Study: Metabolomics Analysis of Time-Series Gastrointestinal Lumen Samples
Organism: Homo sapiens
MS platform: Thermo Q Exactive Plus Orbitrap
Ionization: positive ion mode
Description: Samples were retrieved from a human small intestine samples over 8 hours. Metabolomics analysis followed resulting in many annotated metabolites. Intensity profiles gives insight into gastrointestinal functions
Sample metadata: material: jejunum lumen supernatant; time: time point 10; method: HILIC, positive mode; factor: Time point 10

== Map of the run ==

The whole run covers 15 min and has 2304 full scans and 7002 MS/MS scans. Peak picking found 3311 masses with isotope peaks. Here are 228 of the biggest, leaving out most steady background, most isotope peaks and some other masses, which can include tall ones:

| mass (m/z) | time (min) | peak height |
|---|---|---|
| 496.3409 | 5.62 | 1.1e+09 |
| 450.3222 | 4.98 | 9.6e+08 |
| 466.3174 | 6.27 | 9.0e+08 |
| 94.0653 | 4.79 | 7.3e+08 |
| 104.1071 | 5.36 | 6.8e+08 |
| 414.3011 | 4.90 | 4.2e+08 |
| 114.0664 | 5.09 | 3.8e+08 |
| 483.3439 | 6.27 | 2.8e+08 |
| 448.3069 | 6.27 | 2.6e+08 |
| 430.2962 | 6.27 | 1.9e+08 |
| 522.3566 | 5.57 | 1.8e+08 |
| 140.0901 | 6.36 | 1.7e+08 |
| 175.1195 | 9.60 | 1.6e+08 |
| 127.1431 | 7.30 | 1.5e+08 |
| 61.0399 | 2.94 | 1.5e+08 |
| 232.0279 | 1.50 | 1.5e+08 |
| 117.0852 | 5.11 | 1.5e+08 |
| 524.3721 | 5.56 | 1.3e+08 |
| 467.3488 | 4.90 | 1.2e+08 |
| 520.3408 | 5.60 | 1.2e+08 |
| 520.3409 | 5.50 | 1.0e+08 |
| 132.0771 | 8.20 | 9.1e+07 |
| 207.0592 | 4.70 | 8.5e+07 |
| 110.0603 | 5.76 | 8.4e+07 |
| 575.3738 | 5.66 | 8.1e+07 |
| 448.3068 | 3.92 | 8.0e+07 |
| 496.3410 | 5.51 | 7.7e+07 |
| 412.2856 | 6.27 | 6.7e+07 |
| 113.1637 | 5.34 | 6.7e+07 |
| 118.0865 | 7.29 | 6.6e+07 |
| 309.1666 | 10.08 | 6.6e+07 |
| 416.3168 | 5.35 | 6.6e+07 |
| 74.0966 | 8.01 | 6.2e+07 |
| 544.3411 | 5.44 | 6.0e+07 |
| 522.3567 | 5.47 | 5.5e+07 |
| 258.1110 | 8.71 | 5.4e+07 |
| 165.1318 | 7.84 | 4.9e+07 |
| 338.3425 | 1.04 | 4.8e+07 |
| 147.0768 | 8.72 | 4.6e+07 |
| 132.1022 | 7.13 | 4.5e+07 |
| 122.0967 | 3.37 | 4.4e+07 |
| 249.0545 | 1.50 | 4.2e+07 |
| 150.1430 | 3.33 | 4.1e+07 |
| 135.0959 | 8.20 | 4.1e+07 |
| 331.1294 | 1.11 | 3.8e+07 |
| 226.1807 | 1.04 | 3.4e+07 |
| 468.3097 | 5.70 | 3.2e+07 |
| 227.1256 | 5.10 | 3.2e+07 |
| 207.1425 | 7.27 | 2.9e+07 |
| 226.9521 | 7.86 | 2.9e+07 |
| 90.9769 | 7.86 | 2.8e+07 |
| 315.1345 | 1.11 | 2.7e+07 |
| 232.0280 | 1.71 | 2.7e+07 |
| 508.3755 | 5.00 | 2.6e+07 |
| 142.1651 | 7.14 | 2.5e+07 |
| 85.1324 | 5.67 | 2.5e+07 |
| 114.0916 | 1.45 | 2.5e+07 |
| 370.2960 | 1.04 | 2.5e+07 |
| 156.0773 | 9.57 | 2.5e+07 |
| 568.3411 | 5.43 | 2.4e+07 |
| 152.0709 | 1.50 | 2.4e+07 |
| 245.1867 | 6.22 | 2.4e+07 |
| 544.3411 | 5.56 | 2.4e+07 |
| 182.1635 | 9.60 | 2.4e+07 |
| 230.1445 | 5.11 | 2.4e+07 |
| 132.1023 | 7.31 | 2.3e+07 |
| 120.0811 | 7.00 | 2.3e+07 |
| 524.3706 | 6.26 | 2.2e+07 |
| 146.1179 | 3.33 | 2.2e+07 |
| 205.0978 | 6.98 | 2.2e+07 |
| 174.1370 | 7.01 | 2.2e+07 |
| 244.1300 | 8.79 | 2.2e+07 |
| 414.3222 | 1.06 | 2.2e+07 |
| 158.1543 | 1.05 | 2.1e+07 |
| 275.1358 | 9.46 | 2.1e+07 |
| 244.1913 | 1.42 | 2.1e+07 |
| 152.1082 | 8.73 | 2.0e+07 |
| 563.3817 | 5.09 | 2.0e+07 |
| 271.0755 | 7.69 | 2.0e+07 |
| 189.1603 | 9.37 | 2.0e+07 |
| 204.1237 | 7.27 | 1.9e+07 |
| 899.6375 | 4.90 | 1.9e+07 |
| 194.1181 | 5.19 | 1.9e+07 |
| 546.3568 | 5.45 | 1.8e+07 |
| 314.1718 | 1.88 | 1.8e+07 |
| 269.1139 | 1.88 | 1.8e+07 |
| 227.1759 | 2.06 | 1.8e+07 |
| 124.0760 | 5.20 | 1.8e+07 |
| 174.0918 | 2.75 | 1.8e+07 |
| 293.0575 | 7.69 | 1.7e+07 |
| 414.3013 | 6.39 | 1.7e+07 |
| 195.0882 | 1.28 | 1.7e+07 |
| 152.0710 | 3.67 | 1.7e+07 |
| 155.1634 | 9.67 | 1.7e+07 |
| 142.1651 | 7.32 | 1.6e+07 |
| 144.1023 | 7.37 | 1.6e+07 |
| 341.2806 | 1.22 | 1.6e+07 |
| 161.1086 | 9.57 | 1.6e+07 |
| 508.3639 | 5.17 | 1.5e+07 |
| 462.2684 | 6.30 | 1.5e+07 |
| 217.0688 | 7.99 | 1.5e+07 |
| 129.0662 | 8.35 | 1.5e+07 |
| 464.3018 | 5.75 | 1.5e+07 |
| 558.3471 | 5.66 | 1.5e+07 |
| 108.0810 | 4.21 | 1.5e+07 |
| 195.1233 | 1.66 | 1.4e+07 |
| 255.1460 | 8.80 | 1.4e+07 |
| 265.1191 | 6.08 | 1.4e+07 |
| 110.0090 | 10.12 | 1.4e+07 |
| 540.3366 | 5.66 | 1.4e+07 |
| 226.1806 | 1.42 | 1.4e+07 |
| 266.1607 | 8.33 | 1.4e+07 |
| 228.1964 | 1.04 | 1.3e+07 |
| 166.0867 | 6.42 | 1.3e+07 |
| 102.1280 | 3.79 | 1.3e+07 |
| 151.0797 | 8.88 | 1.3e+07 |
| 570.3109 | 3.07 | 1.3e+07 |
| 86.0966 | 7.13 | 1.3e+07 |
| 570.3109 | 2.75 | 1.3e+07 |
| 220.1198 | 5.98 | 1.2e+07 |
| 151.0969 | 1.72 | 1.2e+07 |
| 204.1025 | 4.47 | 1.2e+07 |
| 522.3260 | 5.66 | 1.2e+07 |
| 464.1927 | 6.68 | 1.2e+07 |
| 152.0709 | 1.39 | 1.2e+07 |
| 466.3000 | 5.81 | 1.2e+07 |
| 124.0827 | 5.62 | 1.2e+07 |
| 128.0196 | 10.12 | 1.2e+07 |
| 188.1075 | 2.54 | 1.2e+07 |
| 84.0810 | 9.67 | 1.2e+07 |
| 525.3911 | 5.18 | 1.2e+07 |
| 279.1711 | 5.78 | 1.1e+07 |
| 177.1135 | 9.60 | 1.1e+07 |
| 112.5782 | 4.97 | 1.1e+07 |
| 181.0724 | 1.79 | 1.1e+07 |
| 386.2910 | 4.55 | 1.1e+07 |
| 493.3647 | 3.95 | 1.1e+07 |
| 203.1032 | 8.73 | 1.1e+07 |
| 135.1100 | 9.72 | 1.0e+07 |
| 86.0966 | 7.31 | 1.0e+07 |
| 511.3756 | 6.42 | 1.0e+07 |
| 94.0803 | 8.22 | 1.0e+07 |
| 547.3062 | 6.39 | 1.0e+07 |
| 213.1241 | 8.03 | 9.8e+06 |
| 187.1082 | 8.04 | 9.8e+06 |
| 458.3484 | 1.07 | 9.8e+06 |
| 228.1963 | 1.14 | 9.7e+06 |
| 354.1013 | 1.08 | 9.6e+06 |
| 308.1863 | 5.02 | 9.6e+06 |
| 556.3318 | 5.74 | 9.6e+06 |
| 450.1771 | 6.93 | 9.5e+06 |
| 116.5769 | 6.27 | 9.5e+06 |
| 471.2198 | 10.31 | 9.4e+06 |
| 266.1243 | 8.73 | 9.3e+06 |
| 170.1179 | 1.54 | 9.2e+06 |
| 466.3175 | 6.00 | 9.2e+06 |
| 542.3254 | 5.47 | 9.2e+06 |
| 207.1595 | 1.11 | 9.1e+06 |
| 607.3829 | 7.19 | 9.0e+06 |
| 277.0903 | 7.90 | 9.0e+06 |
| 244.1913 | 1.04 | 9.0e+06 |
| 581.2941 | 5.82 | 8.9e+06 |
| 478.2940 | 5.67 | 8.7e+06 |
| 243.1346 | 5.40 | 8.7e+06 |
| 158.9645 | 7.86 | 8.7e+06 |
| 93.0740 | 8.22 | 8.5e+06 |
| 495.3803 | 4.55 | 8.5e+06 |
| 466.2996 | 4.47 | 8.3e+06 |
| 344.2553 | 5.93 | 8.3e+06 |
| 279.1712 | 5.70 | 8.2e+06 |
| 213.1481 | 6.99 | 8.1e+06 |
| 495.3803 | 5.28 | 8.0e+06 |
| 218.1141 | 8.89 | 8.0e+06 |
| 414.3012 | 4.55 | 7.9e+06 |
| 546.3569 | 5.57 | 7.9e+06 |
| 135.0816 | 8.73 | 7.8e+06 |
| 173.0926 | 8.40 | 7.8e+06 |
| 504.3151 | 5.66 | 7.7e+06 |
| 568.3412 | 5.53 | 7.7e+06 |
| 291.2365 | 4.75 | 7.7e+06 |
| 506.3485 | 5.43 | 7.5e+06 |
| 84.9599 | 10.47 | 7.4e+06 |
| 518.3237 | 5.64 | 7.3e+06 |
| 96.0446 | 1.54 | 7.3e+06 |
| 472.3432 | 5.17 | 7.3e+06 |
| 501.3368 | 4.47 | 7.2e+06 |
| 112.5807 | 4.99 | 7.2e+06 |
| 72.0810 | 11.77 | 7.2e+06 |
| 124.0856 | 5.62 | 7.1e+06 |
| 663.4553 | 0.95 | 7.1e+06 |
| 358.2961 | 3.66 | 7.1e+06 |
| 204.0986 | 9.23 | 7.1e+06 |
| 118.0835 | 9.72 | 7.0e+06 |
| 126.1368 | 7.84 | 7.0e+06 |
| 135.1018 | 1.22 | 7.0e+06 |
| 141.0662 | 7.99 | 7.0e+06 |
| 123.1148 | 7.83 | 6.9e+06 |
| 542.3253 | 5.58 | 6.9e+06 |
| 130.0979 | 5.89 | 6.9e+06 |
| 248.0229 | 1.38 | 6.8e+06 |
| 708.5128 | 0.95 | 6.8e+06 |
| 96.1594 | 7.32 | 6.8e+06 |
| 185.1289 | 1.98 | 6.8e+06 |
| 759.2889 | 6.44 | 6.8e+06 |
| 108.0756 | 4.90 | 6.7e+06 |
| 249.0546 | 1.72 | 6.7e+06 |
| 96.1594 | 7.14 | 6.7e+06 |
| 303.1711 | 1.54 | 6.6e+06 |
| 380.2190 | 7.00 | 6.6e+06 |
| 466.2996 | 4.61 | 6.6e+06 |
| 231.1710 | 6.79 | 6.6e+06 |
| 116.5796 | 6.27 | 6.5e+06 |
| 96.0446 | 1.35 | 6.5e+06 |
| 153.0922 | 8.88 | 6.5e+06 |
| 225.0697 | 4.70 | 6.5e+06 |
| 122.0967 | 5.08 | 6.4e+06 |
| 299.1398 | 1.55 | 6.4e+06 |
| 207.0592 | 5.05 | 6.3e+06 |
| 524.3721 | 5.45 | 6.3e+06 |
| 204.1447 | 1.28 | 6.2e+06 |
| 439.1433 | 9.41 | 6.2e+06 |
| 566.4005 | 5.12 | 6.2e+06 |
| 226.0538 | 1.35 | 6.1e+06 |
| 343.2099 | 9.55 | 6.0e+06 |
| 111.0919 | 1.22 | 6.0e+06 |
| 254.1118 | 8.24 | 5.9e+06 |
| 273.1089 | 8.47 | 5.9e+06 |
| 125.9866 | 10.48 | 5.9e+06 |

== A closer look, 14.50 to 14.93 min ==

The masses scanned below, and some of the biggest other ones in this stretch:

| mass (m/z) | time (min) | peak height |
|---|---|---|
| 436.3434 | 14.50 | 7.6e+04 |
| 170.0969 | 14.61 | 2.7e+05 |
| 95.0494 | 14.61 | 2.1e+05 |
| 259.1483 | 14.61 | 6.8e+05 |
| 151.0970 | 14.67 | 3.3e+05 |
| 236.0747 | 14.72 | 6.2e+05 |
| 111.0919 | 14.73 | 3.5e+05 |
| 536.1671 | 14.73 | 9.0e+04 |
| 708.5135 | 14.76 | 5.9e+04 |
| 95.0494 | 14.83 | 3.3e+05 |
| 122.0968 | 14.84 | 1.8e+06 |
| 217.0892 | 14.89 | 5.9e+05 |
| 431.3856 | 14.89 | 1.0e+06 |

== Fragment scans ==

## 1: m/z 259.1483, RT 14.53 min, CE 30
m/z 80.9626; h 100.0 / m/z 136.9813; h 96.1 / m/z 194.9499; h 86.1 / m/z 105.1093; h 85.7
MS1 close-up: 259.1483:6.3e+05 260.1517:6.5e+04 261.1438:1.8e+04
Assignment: Reads as inorganic or metal-containing ion. This scan alone may not settle the call.

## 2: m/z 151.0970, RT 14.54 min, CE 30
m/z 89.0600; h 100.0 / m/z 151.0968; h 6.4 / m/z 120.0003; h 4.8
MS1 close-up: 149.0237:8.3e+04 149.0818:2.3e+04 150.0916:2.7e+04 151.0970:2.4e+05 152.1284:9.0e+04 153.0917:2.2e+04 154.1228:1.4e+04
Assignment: C6H15O4+; most likely C6H14O4 as [M+H]+. No structure assigned. This scan alone may not settle the call.
Peak formulas, by exact mass:
  m/z 151.0968 precursor
  m/z 89.0600 C4H9O2+
Chance of each structure for C6H14O4 [M+H]+:
  Triethylene glycol, OCCOCCOCCO, p=0.37
  not listed, p=0.63

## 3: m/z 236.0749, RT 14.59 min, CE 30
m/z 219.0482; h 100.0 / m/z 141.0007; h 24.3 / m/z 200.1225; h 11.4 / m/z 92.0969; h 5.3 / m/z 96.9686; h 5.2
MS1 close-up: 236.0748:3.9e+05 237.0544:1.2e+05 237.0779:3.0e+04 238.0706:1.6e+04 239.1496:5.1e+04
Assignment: Tentative composition C12H14NO2S+.
Peak formulas, by exact mass:
  m/z 219.0482 C12H11O2S+
  m/z 141.0007 C6H5O2S+

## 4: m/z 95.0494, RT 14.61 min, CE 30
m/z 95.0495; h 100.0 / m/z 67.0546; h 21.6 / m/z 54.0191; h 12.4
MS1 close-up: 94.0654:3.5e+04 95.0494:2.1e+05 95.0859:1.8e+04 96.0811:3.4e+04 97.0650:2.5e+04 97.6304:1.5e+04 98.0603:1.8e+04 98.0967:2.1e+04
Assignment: The ion is C6H7O+. This scan alone may not settle the call.
Peak formulas, by exact mass:
  m/z 95.0495 precursor
  m/z 67.0546 C5H7+

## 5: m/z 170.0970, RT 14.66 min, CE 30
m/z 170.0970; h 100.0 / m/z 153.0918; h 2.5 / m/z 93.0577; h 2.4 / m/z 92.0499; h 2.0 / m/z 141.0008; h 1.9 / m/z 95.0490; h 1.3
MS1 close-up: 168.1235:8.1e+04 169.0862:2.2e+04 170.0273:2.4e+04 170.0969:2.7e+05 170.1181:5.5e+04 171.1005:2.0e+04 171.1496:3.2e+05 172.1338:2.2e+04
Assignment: The ion is C12H12N+.

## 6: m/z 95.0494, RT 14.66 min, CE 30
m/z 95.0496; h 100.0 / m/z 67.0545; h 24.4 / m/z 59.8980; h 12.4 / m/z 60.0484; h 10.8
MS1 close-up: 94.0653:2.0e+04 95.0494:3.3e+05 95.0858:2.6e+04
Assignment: Tentative composition C6H7O+.
Peak formulas, by exact mass:
  m/z 95.0496 precursor
  m/z 67.0545 C5H7+

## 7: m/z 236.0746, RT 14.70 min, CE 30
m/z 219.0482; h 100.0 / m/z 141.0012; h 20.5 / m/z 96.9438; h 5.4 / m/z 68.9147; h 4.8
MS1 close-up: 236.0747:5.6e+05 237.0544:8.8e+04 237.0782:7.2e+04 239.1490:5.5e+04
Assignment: Tentative composition C12H14NO2S+.
Peak formulas, by exact mass:
  m/z 219.0482 C12H11O2S+
  m/z 141.0012 C6H5O2S+

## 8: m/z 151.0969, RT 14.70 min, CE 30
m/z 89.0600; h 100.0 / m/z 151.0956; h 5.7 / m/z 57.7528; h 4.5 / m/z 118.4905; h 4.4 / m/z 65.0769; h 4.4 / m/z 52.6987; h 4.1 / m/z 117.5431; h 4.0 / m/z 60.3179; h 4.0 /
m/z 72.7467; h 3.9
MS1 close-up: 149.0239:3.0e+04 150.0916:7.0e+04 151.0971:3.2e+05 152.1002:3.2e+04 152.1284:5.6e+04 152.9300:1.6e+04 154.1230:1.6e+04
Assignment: [M+H]+ of C6H14O4, probably Triethylene glycol, OCCOCCOCCO. Likely class: Organooxygen compounds. This scan alone may not settle the call.
Peak formulas, by exact mass:
  m/z 151.0956 precursor
  m/z 89.0600 C4H9O2+ from *CCOCCO
Chance of each structure for C6H14O4 [M+H]+:
  Triethylene glycol, OCCOCCOCCO, p=0.74
  not listed, p=0.26

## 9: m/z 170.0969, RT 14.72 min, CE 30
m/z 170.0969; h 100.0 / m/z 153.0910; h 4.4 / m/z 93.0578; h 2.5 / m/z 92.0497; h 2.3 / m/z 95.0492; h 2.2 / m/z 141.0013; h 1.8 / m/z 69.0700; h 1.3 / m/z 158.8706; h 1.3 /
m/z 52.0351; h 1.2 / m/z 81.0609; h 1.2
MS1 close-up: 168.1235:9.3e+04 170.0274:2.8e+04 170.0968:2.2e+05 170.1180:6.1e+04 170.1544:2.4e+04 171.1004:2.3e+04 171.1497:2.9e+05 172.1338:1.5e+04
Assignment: The ion is C12H12N+.

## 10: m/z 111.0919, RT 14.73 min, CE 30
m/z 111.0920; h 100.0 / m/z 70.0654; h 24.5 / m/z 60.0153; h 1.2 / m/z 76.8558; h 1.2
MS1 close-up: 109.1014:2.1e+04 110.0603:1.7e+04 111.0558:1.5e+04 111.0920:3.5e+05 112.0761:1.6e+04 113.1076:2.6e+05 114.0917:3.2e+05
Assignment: The ion is C6H11N2+. This scan alone may not settle the call.
Peak formulas, by exact mass:
  m/z 111.0920 precursor
  m/z 70.0654 C4H8N+

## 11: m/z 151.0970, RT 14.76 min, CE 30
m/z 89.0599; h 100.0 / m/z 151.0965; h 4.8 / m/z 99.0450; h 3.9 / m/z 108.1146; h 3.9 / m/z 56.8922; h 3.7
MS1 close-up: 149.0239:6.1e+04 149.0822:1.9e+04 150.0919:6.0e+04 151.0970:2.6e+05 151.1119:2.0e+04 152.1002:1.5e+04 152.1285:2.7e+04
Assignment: C6H15O4+; most likely C6H14O4 as [M+H]+. No structure assigned.
Peak formulas, by exact mass:
  m/z 151.0965 precursor
  m/z 89.0599 C4H9O2+
Chance of each structure for C6H14O4 [M+H]+:
  Triethylene glycol, OCCOCCOCCO, p=0.41
  not listed, p=0.59

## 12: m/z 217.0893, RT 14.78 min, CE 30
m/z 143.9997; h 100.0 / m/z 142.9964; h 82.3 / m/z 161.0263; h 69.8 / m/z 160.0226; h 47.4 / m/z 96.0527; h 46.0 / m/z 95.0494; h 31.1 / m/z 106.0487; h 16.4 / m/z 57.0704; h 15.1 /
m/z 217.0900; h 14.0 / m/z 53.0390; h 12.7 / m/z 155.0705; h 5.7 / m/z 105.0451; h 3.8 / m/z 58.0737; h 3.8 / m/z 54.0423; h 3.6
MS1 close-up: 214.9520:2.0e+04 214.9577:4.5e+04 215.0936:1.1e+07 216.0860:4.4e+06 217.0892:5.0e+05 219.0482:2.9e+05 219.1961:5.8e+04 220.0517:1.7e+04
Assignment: Probably not a sample metabolite as such: magnesium adduct ion, MgC4H16N3O4Na+.

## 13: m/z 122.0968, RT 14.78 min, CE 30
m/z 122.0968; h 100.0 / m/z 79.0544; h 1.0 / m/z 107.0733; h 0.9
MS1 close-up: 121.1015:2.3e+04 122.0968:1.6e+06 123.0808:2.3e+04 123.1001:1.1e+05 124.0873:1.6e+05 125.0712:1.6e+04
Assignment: C8H12N+; most likely C8H11N as [M+H]+. No structure assigned. This scan alone may not settle the call.
Peak formulas, by exact mass:
  m/z 122.0968 precursor
  m/z 107.0733 C7H9N+•
  m/z 79.0544 C6H7+
Chance of each structure for C8H11N [M+H]+:
  2,4,6-Trimethylpyridine, Cc1cc(C)nc(C)c1, p=0.29
  2,5-Xylidine, Cc1ccc(C)c(N)c1, p=0.10
  2,4-Dimethylaniline, Cc1ccc(N)c(C)c1, p=0.08
  not listed, p=0.53

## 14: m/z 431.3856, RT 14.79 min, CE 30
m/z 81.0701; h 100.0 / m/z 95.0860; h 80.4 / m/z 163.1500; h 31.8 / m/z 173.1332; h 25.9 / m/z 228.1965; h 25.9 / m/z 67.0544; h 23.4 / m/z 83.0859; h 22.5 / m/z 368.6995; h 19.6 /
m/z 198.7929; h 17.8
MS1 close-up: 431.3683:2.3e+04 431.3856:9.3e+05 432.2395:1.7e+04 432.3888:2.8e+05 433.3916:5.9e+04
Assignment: Small ions: 173.1332 C13H17+, 95.0860 C7H11+, 83.0859 C6H11+, 81.0701 C6H9+, 67.0544 C5H7+.

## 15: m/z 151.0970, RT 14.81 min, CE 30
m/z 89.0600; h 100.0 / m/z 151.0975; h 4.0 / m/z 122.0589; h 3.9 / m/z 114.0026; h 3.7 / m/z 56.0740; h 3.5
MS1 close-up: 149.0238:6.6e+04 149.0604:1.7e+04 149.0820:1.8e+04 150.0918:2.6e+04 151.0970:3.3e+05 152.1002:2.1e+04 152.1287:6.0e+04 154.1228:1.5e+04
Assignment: C6H15O4+; most likely C6H14O4 as [M+H]+. No structure assigned.
Peak formulas, by exact mass:
  m/z 151.0975 precursor
  m/z 89.0600 C4H9O2+
Chance of each structure for C6H14O4 [M+H]+:
  Triethylene glycol, OCCOCCOCCO, p=0.41
  not listed, p=0.59

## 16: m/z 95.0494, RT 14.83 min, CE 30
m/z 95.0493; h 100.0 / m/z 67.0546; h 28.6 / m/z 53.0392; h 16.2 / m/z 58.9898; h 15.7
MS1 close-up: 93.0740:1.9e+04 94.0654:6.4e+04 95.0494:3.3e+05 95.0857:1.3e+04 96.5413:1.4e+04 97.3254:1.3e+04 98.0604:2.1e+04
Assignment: C6H7O+; most likely C6H6O as [M+H]+. No structure assigned.
Peak formulas, by exact mass:
  m/z 95.0493 precursor
  m/z 67.0546 C5H7+
  m/z 53.0392 C4H5+
Chance of each structure:
  Phenol, Oc1ccccc1 as [M+H]+, p=0.13
  bicyclo[2.2.0]hex-5-en-2-one, O=C1CC2C=CC12 as [M+H]+, p=0.09
  hex-3-en-5-yn-2-one, C#CC=CC(C)=O as [M+H]+, p=0.07
  2-methylpyrylium, Cc1cccc[o+]1 as [M]+, p=0.03
  not listed, p=0.68

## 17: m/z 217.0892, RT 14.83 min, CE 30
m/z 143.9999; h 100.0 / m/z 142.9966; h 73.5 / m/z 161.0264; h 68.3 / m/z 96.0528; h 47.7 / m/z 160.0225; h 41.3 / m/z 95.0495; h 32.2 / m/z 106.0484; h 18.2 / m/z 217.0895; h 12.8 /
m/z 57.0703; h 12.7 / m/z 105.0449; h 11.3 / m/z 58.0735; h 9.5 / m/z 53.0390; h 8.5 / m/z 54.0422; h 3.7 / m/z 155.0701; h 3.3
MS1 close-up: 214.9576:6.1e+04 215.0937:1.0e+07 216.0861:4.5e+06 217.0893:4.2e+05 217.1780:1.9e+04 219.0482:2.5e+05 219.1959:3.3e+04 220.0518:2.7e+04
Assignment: Probably not a sample metabolite as such: magnesium adduct ion, MgC4H16N3O4Na+.

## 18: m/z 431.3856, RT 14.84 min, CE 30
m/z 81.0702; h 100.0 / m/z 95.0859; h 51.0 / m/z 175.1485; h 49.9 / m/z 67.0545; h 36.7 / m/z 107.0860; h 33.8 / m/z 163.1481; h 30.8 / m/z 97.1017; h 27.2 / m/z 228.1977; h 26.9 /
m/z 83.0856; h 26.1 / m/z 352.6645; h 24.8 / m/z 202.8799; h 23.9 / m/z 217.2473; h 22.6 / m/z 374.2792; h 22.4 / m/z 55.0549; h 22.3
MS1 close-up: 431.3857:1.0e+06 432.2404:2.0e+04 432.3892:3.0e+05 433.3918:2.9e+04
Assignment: Small ions: 163.1481 C12H19+, 107.0860 C8H11+, 97.1017 C7H13+, 95.0859 C7H11+, 83.0856 C6H11+, 81.0702 C6H9+, 67.0545 C5H7+, 55.0549 C4H7+.

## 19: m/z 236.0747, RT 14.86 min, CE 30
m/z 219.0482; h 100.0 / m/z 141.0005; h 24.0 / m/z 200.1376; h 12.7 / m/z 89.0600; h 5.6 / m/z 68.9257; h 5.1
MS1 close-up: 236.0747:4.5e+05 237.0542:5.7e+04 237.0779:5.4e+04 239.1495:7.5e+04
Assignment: Tentative composition C12H14NO2S+.
Peak formulas, by exact mass:
  m/z 219.0482 C12H11O2S+
  m/z 141.0005 C6H5O2S+

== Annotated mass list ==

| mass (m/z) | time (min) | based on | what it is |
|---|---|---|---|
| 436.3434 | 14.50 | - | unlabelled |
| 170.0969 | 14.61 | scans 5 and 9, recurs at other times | probably C12H12N+ (perhaps background, or a peak's tail) |
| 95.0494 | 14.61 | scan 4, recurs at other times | probably C6H7O+ (perhaps background, or a peak's tail) |
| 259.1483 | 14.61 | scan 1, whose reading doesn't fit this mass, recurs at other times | unlabelled (perhaps background, or a peak's tail) |
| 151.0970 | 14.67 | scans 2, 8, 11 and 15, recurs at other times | likely Triethylene glycol, C6H14O4 [M+H]+, usually a lab contaminant (perhaps background, or a peak's tail) |
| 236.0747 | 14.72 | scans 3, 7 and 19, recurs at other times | tentatively C12H14NO2S+ (perhaps background, or a peak's tail) |
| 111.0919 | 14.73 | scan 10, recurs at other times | probably C6H11N2+ (perhaps background, or a peak's tail) |
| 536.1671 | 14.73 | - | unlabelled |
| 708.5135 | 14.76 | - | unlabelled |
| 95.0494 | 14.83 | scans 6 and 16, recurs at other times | probably C6H6O [M+H]+ (perhaps background, or a peak's tail) |
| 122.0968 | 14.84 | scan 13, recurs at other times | probably C8H11N [M+H]+ (perhaps background, or a peak's tail) |
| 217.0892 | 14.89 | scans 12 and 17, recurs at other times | probably a magnesium adduct ion (perhaps background, or a peak's tail) |
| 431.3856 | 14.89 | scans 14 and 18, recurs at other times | unlabelled (perhaps background, or a peak's tail) |